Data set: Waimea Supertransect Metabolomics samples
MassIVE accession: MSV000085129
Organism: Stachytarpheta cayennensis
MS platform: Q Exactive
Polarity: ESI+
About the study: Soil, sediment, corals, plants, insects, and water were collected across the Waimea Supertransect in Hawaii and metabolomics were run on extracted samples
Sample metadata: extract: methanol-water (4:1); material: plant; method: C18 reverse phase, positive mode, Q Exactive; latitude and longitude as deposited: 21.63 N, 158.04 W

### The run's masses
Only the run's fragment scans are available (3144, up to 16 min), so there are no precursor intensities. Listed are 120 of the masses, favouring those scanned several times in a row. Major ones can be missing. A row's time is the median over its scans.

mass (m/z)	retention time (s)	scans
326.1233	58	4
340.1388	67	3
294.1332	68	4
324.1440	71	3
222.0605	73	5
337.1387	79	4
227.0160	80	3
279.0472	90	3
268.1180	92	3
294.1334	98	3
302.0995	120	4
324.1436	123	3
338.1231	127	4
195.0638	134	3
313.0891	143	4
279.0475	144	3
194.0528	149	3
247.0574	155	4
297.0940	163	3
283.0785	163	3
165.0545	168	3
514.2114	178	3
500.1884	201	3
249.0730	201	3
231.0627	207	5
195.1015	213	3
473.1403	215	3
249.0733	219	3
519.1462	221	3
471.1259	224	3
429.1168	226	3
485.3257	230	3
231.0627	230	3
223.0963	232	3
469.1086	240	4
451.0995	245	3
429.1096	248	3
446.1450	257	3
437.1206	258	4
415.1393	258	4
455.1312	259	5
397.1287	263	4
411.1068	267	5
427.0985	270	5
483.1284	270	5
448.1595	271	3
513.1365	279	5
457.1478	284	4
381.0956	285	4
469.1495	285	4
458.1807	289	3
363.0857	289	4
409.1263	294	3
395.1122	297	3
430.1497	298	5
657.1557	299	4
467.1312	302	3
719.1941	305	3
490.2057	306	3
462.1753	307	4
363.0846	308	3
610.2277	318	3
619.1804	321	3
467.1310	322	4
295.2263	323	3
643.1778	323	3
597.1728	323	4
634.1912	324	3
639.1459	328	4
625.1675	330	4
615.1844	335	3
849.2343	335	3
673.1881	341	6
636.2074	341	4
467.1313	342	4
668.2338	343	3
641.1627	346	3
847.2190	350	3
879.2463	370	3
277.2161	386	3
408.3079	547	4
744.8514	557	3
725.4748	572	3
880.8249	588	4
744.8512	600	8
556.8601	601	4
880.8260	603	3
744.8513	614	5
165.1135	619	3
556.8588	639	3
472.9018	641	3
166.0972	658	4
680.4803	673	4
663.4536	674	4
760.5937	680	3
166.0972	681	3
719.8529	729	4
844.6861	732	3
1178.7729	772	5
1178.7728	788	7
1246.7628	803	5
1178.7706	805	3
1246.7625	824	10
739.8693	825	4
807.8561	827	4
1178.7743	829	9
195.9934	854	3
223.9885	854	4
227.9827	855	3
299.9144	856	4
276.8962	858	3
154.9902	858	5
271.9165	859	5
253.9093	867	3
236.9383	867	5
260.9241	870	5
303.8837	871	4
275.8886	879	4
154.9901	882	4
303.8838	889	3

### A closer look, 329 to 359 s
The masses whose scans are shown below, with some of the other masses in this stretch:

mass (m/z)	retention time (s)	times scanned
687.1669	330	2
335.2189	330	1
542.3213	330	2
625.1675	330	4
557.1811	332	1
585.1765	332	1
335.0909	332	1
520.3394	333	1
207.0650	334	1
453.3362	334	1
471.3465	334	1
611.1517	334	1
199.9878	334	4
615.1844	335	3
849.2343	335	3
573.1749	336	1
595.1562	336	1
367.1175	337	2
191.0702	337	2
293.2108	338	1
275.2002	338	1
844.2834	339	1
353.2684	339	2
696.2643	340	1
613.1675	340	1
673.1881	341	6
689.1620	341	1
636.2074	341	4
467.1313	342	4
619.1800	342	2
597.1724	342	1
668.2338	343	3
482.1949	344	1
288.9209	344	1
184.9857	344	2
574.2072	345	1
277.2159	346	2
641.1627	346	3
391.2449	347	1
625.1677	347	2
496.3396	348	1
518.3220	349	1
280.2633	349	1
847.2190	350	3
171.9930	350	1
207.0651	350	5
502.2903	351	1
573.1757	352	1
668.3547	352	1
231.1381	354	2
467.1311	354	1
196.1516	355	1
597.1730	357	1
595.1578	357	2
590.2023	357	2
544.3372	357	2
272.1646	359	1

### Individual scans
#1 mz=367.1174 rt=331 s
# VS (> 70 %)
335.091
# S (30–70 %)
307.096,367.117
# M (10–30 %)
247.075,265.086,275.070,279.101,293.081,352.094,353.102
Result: The ion is C21H19O6+. (p = 0.99).
Fragment ions: 367.117: precursor; 353.102: C20H17O6+ loss of CH2; 352.094: C20H16O6+•; 335.091: C20H15O5+ loss of CH4O; 307.096: C19H15O4+ loss of C2H4O2; 293.081: C18H13O4+ loss of C3H6O2; 279.101: C18H15O3+ loss of C3H4O3; 275.070: C18H11O3+ loss of C3H8O3; 265.086: C17H13O3+; 247.075: C17H11O2+

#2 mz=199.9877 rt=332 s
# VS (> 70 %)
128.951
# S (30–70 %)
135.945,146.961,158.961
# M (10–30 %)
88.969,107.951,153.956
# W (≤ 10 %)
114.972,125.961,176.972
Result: Reads as inorganic or metal-containing ion. (p = 0.80)

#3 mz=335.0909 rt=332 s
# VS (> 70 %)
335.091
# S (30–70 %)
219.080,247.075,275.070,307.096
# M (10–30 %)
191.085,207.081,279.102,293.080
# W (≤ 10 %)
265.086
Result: The ion is C20H15O5+. (p = 1.00).
Fragment ions: 335.091: precursor; 307.096: C19H15O4+ loss of CO; 293.080: C18H13O4+ loss of C2H2O; 279.102: C18H15O3+ loss of C2O2; 275.070: C18H11O3+ loss of C2H4O2; 265.086: C17H13O3+ loss of C3H2O2; 247.075: C17H11O2+ loss of C3H4O3; 219.080: C16H11O+; 207.081: C15H11O+; 191.085: C15H11+

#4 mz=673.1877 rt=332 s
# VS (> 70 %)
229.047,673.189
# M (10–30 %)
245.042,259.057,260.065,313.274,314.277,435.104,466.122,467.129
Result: Ion C34H34NaO13+, likely [M+Na]+ of C34H34O13; structure open. (p = 0.95).
Fragment ions: 673.189: precursor; 467.129: C32H19O4+; 260.065: C12H13NaO5+•; 259.057: C12H12NaO5+; 245.042: C11H10NaO5+; 229.047: C11H10NaO4+

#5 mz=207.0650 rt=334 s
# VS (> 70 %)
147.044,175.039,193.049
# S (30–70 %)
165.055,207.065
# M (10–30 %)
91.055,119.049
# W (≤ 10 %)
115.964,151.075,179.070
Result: The ion is C11H11O4+. (p = 1.00).
Fragment ions: 207.065: precursor; 193.049: C10H9O4+ loss of CH2; 179.070: C10H11O3+ loss of CO; 175.039: C10H7O3+ loss of CH4O; 165.055: C9H9O3+ loss of C2H2O; 147.044: C9H7O2+ loss of C2H4O2; 119.049: C8H7O+ loss of C3H4O3; 91.055: C7H7+

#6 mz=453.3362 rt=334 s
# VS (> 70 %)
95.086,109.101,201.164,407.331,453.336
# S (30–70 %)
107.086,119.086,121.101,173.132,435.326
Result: The ion is C30H45O3+. (p = 1.00). Class: Prenol lipids.
Fragment ions: 453.336: precursor; 435.326: C30H43O2+ loss of H2O; 407.331: C29H43O+ loss of CH2O2; 201.164: C15H21+; 173.132: C13H17+; 121.101: C9H13+; 119.086: C9H11+; 109.101: C8H13+; 107.086: C8H11+; 95.086: C7H11+

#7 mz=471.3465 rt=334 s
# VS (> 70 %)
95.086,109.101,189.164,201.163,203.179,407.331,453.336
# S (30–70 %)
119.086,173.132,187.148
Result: The ion is C30H47O4+. (p = 1.00).
Fragment ions: 453.336: C30H45O3+ loss of H2O; 407.331: C29H43O+ loss of CH2O2 + H2O; 203.179: C15H23+; 201.163: C15H21+; 189.164: C14H21+; 187.148: C14H19+; 173.132: C13H17+; 119.086: C9H11+; 109.101: C8H13+; 95.086: C7H11+

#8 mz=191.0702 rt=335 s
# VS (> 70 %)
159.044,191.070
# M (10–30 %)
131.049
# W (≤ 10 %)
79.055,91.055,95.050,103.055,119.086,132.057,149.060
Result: The ion is C11H11O3+. May be an in-source fragment. (p = 1.00).
Fragment ions: 191.070: precursor; 159.044: C10H7O2+ loss of CH4O; 131.049: C9H7O+ loss of C2H4O2; 119.086: C9H11+ loss of C2O3; 103.055: C8H7+ loss of C3H4O3; 95.050: C6H7O+ loss of C5H4O2

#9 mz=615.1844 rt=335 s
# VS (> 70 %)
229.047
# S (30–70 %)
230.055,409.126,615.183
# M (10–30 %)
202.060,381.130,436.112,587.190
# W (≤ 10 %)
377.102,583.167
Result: Best ion formula, uncertain: C32H32NaO11+. (p = 0.61).
Fragment ions: 615.183: precursor; 587.190: C31H32NaO10+ loss of CO; 436.112: C22H21NaO8+•; 409.126: C21H22NaO7+; 377.102: C22H17O6+; 230.055: C11H11NaO4+•; 229.047: C11H10NaO4+; 202.060: C10H11NaO3+•

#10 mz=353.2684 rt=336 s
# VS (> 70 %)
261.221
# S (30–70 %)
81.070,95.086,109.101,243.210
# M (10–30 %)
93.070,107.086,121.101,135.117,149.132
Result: The ion is C21H37O4+. (p = 1.00). Class: Fatty Acyls.
Fragment ions: 261.221: C18H29O+ loss of C3H8O3; 243.210: C18H27+; 149.132: C11H17+; 135.117: C10H15+; 121.101: C9H13+; 109.101: C8H13+; 107.086: C8H11+; 95.086: C7H11+; 93.070: C7H9+; 81.070: C6H9+

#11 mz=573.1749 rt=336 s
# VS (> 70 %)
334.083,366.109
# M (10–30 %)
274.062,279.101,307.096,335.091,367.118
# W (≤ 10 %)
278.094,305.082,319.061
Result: Best ion formula, uncertain: C32H29O10+. Another ion of the same compound would help confirm this. (p = 0.67).
Fragment ions: 367.118: C21H19O6+; 335.091: C20H15O5+; 334.083: C20H14O5+•; 319.061: C19H11O5+; 307.096: C19H15O4+; 305.082: C19H13O4+; 279.101: C18H15O3+; 274.062: C18H10O3+•

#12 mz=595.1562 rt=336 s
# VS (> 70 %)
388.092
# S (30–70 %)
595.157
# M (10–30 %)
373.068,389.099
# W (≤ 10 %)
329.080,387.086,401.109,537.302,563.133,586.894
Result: Ion C32H28NaO10+, likely [M+Na]+ of C32H28O10; structure open. A better scan would help confirm this. (p = 0.74).
Fragment ions: 595.157: precursor; 563.133: C31H24NaO9+ loss of CH4O; 389.099: C21H18NaO6+; 388.092: C21H17NaO6+•; 373.068: C20H14NaO6+; 329.080: C19H14NaO4+

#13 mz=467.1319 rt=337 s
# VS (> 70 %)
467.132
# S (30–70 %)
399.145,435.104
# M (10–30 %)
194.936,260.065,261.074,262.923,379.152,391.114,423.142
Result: Ion C23H24NaO9+, likely [M+Na]+ of C23H24O9; structure open. (p = 0.92).
Fragment ions: 467.132: precursor; 423.142: C22H24NaO7+ loss of CO2; 399.145: C22H23O7+ loss of CHNaO2; 379.152: C21H24NaO5+ loss of C2O4; 261.074: C12H14NaO5+; 260.065: C12H13NaO5+•

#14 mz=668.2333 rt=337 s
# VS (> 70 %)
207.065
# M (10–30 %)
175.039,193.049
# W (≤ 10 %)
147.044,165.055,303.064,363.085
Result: Appears at about the same time as scan 4, and the two masses fit one molecule, C34H34O13, as [M+Na]+ there and [M+NH4]+ here. So this ion is probably C34H38NO13+.
Fragment ions: 207.065: C11H11O4+; 193.049: C10H9O4+; 175.039: C10H7O3+; 147.044: C9H7O2+

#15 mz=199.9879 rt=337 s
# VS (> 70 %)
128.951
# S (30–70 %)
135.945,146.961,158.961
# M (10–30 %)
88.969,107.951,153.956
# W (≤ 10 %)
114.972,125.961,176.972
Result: Reads as inorganic or metal-containing ion. (p = 0.80)

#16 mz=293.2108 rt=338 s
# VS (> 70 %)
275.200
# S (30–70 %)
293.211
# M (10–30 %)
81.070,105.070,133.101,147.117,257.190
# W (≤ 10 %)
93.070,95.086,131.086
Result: Ion C18H29O3+, likely [M+H]+ of C18H28O3; structure open. (p = 0.84).
Fragment ions: 293.211: precursor; 275.200: C18H27O2+ loss of H2O; 257.190: C18H25O+ loss of 2 H2O; 147.117: C11H15+; 133.101: C10H13+; 131.086: C10H11+; 105.070: C8H9+; 95.086: C7H11+; 93.070: C7H9+; 81.070: C6H9+
Possible structures for C18H28O3 [M+H]+ (probability): 10-OPDA, CCC=CCC1C=CC(=O)C1CCCCCCCC(=O)O: 0.08; 8-[3-oxo-2-[(E)-pent-2-enyl]cyclopenten-1-yl]octanoic acid, CCC=CCC1=C(CCCCCCCC(=O)O)CCC1=O: 0.08; not listed: 0.84

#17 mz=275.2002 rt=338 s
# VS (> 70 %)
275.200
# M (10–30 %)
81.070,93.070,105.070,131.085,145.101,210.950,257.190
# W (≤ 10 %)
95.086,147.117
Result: Elutes with scan 16, and together they fit one molecule, C18H28O3, as [M+H]+ there and [M+H-H2O]+ here. So this ion is probably C18H27O2+.
Fragment ions: 275.200: precursor; 257.190: C18H25O+ loss of H2O; 147.117: C11H15+; 145.101: C11H13+; 131.085: C10H11+; 105.070: C8H9+; 95.086: C7H11+; 93.070: C7H9+; 81.070: C6H9+

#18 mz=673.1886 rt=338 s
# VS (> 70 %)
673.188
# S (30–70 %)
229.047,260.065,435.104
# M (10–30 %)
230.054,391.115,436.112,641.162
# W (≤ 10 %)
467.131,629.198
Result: Ion C34H34NaO13+, likely [M+Na]+ of C34H34O13; structure open. (p = 0.93). Class: Benzene and substituted derivatives.
Fragment ions: 673.188: precursor; 641.162: C33H30NaO12+ loss of CH4O; 629.198: C33H34NaO11+ loss of CO2; 467.131: C23H24NaO9+; 435.104: C22H20NaO8+; 391.115: C21H20NaO6+; 230.054: C11H11NaO4+•; 229.047: C11H10NaO4+

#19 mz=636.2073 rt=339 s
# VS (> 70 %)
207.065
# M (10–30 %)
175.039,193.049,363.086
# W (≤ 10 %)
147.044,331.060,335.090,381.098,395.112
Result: Ion C33H34NO12+, likely [M+NH4]+ of C33H30O12; structure open. (p = 0.87).
Fragment ions: 363.086: C21H15O6+; 207.065: C11H11O4+; 193.049: C10H9O4+; 175.039: C10H7O3+; 147.044: C9H7O2+

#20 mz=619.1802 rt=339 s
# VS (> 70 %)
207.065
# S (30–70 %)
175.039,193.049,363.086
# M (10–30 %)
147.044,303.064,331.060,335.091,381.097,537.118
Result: Appears at about the same time as scan 19, and the two masses fit one molecule, C33H30O12, as [M+NH4]+ there and [M+H]+ here. So this ion is probably C33H31O12+.
Fragment ions: 537.118: C31H21O9+; 381.097: C21H17O7+; 363.086: C21H15O6+; 335.091: C20H15O5+; 331.060: C20H11O5+; 207.065: C11H11O4+; 193.049: C10H9O4+; 175.039: C10H7O3+; 147.044: C9H7O2+

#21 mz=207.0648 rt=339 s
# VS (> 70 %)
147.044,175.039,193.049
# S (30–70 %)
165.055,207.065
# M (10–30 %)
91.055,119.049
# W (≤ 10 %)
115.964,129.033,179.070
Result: The ion is C11H11O4+. (p = 1.00).
Fragment ions: 207.065: precursor; 193.049: C10H9O4+ loss of CH2; 179.070: C10H11O3+ loss of CO; 175.039: C10H7O3+ loss of CH4O; 165.055: C9H9O3+ loss of C2H2O; 147.044: C9H7O2+ loss of C2H4O2; 119.049: C8H7O+ loss of C3H4O3; 91.055: C7H7+

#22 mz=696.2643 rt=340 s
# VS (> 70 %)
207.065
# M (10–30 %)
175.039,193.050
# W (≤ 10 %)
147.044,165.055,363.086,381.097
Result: Candidate ion formulas, none certain: C36H42NO13+, score 0.59. If C36H42NO13+: assigned product ions: 363.086 C21H15O6+, 207.065 C11H11O4+, 193.050 C10H9O4+, 175.039 C10H7O3+, 147.044 C9H7O2+.

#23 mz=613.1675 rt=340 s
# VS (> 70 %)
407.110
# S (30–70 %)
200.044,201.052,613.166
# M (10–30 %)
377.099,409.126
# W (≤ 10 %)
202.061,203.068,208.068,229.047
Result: No confident match or formula.

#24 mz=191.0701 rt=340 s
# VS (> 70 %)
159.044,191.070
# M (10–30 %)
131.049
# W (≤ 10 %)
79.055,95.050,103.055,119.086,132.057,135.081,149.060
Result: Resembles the [M+H-H2O]+ spectrum of Sinapyl alcohol (COc1cc(C=CCO)cc(OC)c1O, m/z 193.0859); the precursor differs by -H2. (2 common, 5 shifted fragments) Ion formula C11H11O3+. The link is tentative.
Fragment ions: 191.070: precursor; 159.044: C10H7O2+ loss of CH4O; 149.060: C9H9O2+ loss of C2H2O; 135.081: C9H11O+ loss of C2O2; 131.049: C9H7O+ loss of C2H4O2; 119.086: C9H11+ loss of C2O3; 103.055: C8H7+ loss of C3H4O3; 95.050: C6H7O+ loss of C5H4O2; 79.055: C6H7+

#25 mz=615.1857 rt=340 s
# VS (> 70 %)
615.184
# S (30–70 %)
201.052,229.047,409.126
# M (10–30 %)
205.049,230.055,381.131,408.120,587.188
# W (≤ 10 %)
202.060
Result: Best ion formula, uncertain: C32H32NaO11+. A better scan would help confirm this. (p = 0.65).
Fragment ions: 615.184: precursor; 587.188: C31H32NaO10+ loss of CO; 409.126: C21H22NaO7+; 381.131: C20H22NaO6+; 230.055: C11H11NaO4+•; 229.047: C11H10NaO4+; 205.049: C11H9O4+; 202.060: C10H11NaO3+•; 201.052: C10H10NaO3+

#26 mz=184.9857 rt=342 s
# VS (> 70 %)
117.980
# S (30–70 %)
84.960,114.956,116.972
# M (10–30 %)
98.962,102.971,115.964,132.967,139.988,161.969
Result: Reads as inorganic or metal-containing ion. (p = 0.80)

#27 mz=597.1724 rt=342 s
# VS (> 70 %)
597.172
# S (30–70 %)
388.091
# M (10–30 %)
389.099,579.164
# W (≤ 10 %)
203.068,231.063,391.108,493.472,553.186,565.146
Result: Best ion formula, uncertain: C32H30NaO10+. Another ion of the same compound would help confirm this. (p = 0.72).
Fragment ions: 597.172: precursor; 579.164: C32H28NaO9+ loss of H2O; 565.146: C31H26NaO9+ loss of CH4O; 553.186: C31H30NaO8+ loss of CO2; 388.091: C21H17NaO6+•; 231.063: C11H12NaO4+; 203.068: C10H12NaO3+

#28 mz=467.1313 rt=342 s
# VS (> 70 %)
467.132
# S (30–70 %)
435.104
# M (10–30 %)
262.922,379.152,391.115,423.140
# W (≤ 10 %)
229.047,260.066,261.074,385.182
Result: Ion C23H24NaO9+, likely [M+Na]+ of C23H24O9; structure open.

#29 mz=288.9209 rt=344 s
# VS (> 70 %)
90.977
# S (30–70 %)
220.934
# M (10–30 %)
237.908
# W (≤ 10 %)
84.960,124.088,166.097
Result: Reads as inorganic or metal-containing ion. (p = 0.80)

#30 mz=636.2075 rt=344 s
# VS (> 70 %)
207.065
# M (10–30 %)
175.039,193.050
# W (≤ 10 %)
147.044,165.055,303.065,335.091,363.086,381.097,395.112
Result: Ion C33H34NO12+, likely [M+NH4]+ of C33H30O12; structure open. (p = 0.87).
Fragment ions: 395.112: C22H19O7+; 363.086: C21H15O6+; 207.065: C11H11O4+; 193.050: C10H9O4+; 175.039: C10H7O3+; 147.044: C9H7O2+

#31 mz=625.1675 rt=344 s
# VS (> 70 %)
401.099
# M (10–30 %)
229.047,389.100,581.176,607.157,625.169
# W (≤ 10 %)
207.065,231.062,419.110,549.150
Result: Best ion formula, uncertain: C33H30NaO11+. Another ion of the same compound would help confirm this. (p = 0.72).
Fragment ions: 625.169: precursor; 607.157: C33H28NaO10+ loss of H2O; 401.099: C22H18NaO6+; 389.100: C21H18NaO6+; 229.047: C11H10NaO4+

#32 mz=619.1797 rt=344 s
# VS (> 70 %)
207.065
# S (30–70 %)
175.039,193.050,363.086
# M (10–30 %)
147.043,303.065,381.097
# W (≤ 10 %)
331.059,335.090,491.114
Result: Comes out with scan 19, and together they fit one molecule, C33H30O12, as [M+NH4]+ there and [M+H]+ here. That would make the ion C33H31O12+.
Fragment ions: 491.114: C30H19O7+; 381.097: C21H17O7+; 363.086: C21H15O6+; 303.065: C19H11O4+; 207.065: C11H11O4+; 193.050: C10H9O4+; 175.039: C10H7O3+; 147.043: C9H7O2+

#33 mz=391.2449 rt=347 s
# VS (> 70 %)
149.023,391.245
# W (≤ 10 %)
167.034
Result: Best ion formula, uncertain: C21H36NaO5+. (p = 0.72).
Fragment ions: 391.245: precursor; 167.034: C8H7O4+; 149.023: C8H5O3+

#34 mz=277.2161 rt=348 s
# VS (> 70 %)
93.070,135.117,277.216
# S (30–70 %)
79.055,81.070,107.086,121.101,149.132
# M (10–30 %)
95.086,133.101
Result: The ion is C18H29O2+. (p = 1.00).
Fragment ions: 277.216: precursor; 149.132: C11H17+; 135.117: C10H15+; 133.101: C10H13+; 121.101: C9H13+; 107.086: C8H11+; 95.086: C7H11+; 93.070: C7H9+; 81.070: C6H9+; 79.055: C6H7+

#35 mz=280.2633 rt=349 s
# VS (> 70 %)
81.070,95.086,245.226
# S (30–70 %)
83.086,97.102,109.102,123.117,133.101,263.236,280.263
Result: Probably FA 18:2 amide, C18H33NO, as [M+H]+. (p = 0.78).
Fragment ions: 280.263: precursor; 245.226: C18H29+ loss of H2O + NH3; 133.101: C10H13+; 123.117: C9H15+; 109.102: C8H13+; 97.102: C7H13+; 95.086: C7H11+; 83.086: C6H11+; 81.070: C6H9+

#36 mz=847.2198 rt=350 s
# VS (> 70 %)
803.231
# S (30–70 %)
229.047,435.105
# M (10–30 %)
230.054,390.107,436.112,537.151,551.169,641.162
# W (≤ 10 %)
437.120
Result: Best ion formula, uncertain: C44H40NaO16+. Another ion of the same compound would help confirm this. (p = 0.66).
Fragment ions: 803.231: C43H40NaO14+ loss of CO2; 641.162: C42H25O7+; 551.169: C31H28NaO8+; 437.120: C22H22NaO8+; 436.112: C31H16O3+•; 435.105: C22H20NaO8+; 390.107: C21H19NaO6+•; 229.047: C11H10NaO4+

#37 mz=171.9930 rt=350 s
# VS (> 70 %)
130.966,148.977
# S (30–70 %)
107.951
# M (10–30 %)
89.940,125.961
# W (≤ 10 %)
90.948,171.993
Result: Reads as inorganic or metal-containing ion. (p = 0.80)

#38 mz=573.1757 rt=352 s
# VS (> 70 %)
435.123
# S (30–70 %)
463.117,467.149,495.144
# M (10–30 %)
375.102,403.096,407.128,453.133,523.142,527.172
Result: Ion C32H29O10+, likely [M+H]+ of C32H28O10; structure open. (p = 0.74).
Fragment ions: 527.172: C31H27O8+ loss of CH2O2; 495.144: C30H23O7+ loss of C2H6O3; 467.149: C29H23O6+; 463.117: C29H19O6+; 453.133: C28H21O6+; 435.123: C28H19O5+; 407.128: C27H19O4+; 375.102: C26H15O3+

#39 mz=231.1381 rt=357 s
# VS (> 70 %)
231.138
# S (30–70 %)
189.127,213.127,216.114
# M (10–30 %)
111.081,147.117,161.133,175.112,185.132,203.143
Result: The ion is C15H19O2+. (p = 1.00).
Fragment ions: 231.138: precursor; 216.114: C14H16O2+•; 213.127: C15H17O+ loss of H2O; 203.143: C14H19O+ loss of CO; 189.127: C13H17O+ loss of C2H2O; 185.132: C14H17+ loss of CH2O2; 175.112: C12H15O+ loss of C3H4O; 161.133: C12H17+ loss of C3H2O2; 147.117: C11H15+ loss of C4H4O2; 111.081: C7H11O+

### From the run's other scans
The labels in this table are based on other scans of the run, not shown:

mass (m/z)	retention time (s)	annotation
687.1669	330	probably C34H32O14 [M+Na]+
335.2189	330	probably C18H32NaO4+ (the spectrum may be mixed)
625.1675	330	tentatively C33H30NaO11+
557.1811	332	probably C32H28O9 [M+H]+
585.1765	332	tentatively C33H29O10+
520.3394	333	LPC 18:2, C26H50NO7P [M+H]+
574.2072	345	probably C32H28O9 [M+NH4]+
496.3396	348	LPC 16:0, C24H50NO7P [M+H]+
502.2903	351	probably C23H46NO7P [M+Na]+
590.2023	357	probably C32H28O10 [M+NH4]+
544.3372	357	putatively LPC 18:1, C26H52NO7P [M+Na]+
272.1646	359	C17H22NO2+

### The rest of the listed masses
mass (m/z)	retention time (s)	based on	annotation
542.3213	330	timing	probably [M+Na]+ of the molecule that gives 520.3394 (LPC 18:2)
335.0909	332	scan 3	C20H15O5+
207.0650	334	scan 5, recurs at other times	C11H11O4+ (perhaps background, or a peak's tail)
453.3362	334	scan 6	C30H45O3+
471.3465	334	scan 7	C30H47O4+
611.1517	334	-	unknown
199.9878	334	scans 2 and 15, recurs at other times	probably an inorganic or metal-containing ion (perhaps background, or a peak's tail)
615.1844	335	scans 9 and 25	tentatively C32H32NaO11+
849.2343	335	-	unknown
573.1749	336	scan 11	tentatively C32H29O10+
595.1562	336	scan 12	probably C32H28O10 [M+Na]+
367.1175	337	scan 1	C21H19O6+
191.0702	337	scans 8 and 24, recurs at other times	C11H11O3+ (perhaps background, or a peak's tail)
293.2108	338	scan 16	probably C18H28O3 [M+H]+
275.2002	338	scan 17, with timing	probably [M+H-H2O]+ of the molecule that gives 293.2108 (C18H28O3)
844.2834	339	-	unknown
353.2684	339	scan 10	C21H37O4+
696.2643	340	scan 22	unknown
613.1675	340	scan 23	unknown
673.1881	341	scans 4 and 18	probably C34H34O13 [M+Na]+
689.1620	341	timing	probably [M+K]+ of the molecule that gives 673.1881 (C34H34O13)
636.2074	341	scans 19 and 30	probably C33H30O12 [M+NH4]+
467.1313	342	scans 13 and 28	probably C23H24O9 [M+Na]+
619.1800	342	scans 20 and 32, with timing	probably [M+H]+ of the molecule that gives 636.2074 (C33H30O12)
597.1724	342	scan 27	tentatively C32H30NaO10+
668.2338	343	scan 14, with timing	probably [M+NH4]+ of the molecule that gives 673.1881 (C34H34O13)
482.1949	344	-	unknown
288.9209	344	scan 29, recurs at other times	probably an inorganic or metal-containing ion (perhaps background, or a peak's tail)
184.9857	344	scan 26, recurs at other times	probably an inorganic or metal-containing ion (perhaps background, or a peak's tail)
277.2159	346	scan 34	C18H29O2+
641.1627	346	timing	probably [M+Na]+ of the molecule that gives 636.2074 (C33H30O12)
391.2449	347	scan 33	tentatively C21H36NaO5+
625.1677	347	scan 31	tentatively C33H30NaO11+
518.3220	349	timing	probably [M+Na]+ of the molecule that gives 496.3396 (LPC 16:0)
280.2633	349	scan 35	likely FA 18:2 amide, C18H33NO [M+H]+
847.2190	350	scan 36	tentatively C44H40NaO16+
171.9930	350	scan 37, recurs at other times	probably an inorganic or metal-containing ion (perhaps background, or a peak's tail)
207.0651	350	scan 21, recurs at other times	C11H11O4+ (perhaps background, or a peak's tail)
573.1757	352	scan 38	probably C32H28O10 [M+H]+
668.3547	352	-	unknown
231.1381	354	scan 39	C15H19O2+
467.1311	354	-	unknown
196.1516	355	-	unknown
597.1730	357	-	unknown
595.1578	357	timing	probably [M+Na]+ of the molecule that gives 573.1757 (C32H28O10)

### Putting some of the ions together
- At 333 s, 2 masses probably come from one molecule, LPC 18:2 (C26H50NO7P): 520.3394 [M+H]+ and 542.3213 [M+Na]+.
- At 338 s, 2 masses probably come from one molecule, C18H28O3: 293.2108 [M+H]+ and 275.2002 [M+H-H2O]+.
- At 341 s, 3 masses probably come from one molecule, C34H34O13: 673.1881 [M+Na]+, 668.2338 [M+NH4]+ and 689.1620 [M+K]+.
- At 341 s, 3 masses probably come from one molecule, C33H30O12: 636.2074 [M+NH4]+, 619.1800 [M+H]+ and 641.1627 [M+Na]+.
- At 348 s, 2 masses probably come from one molecule, LPC 16:0 (C24H50NO7P): 496.3396 [M+H]+ and 518.3220 [M+Na]+.
- At 352 s, 2 masses probably come from one molecule, C32H28O10: 573.1757 [M+H]+ and 595.1578 [M+Na]+.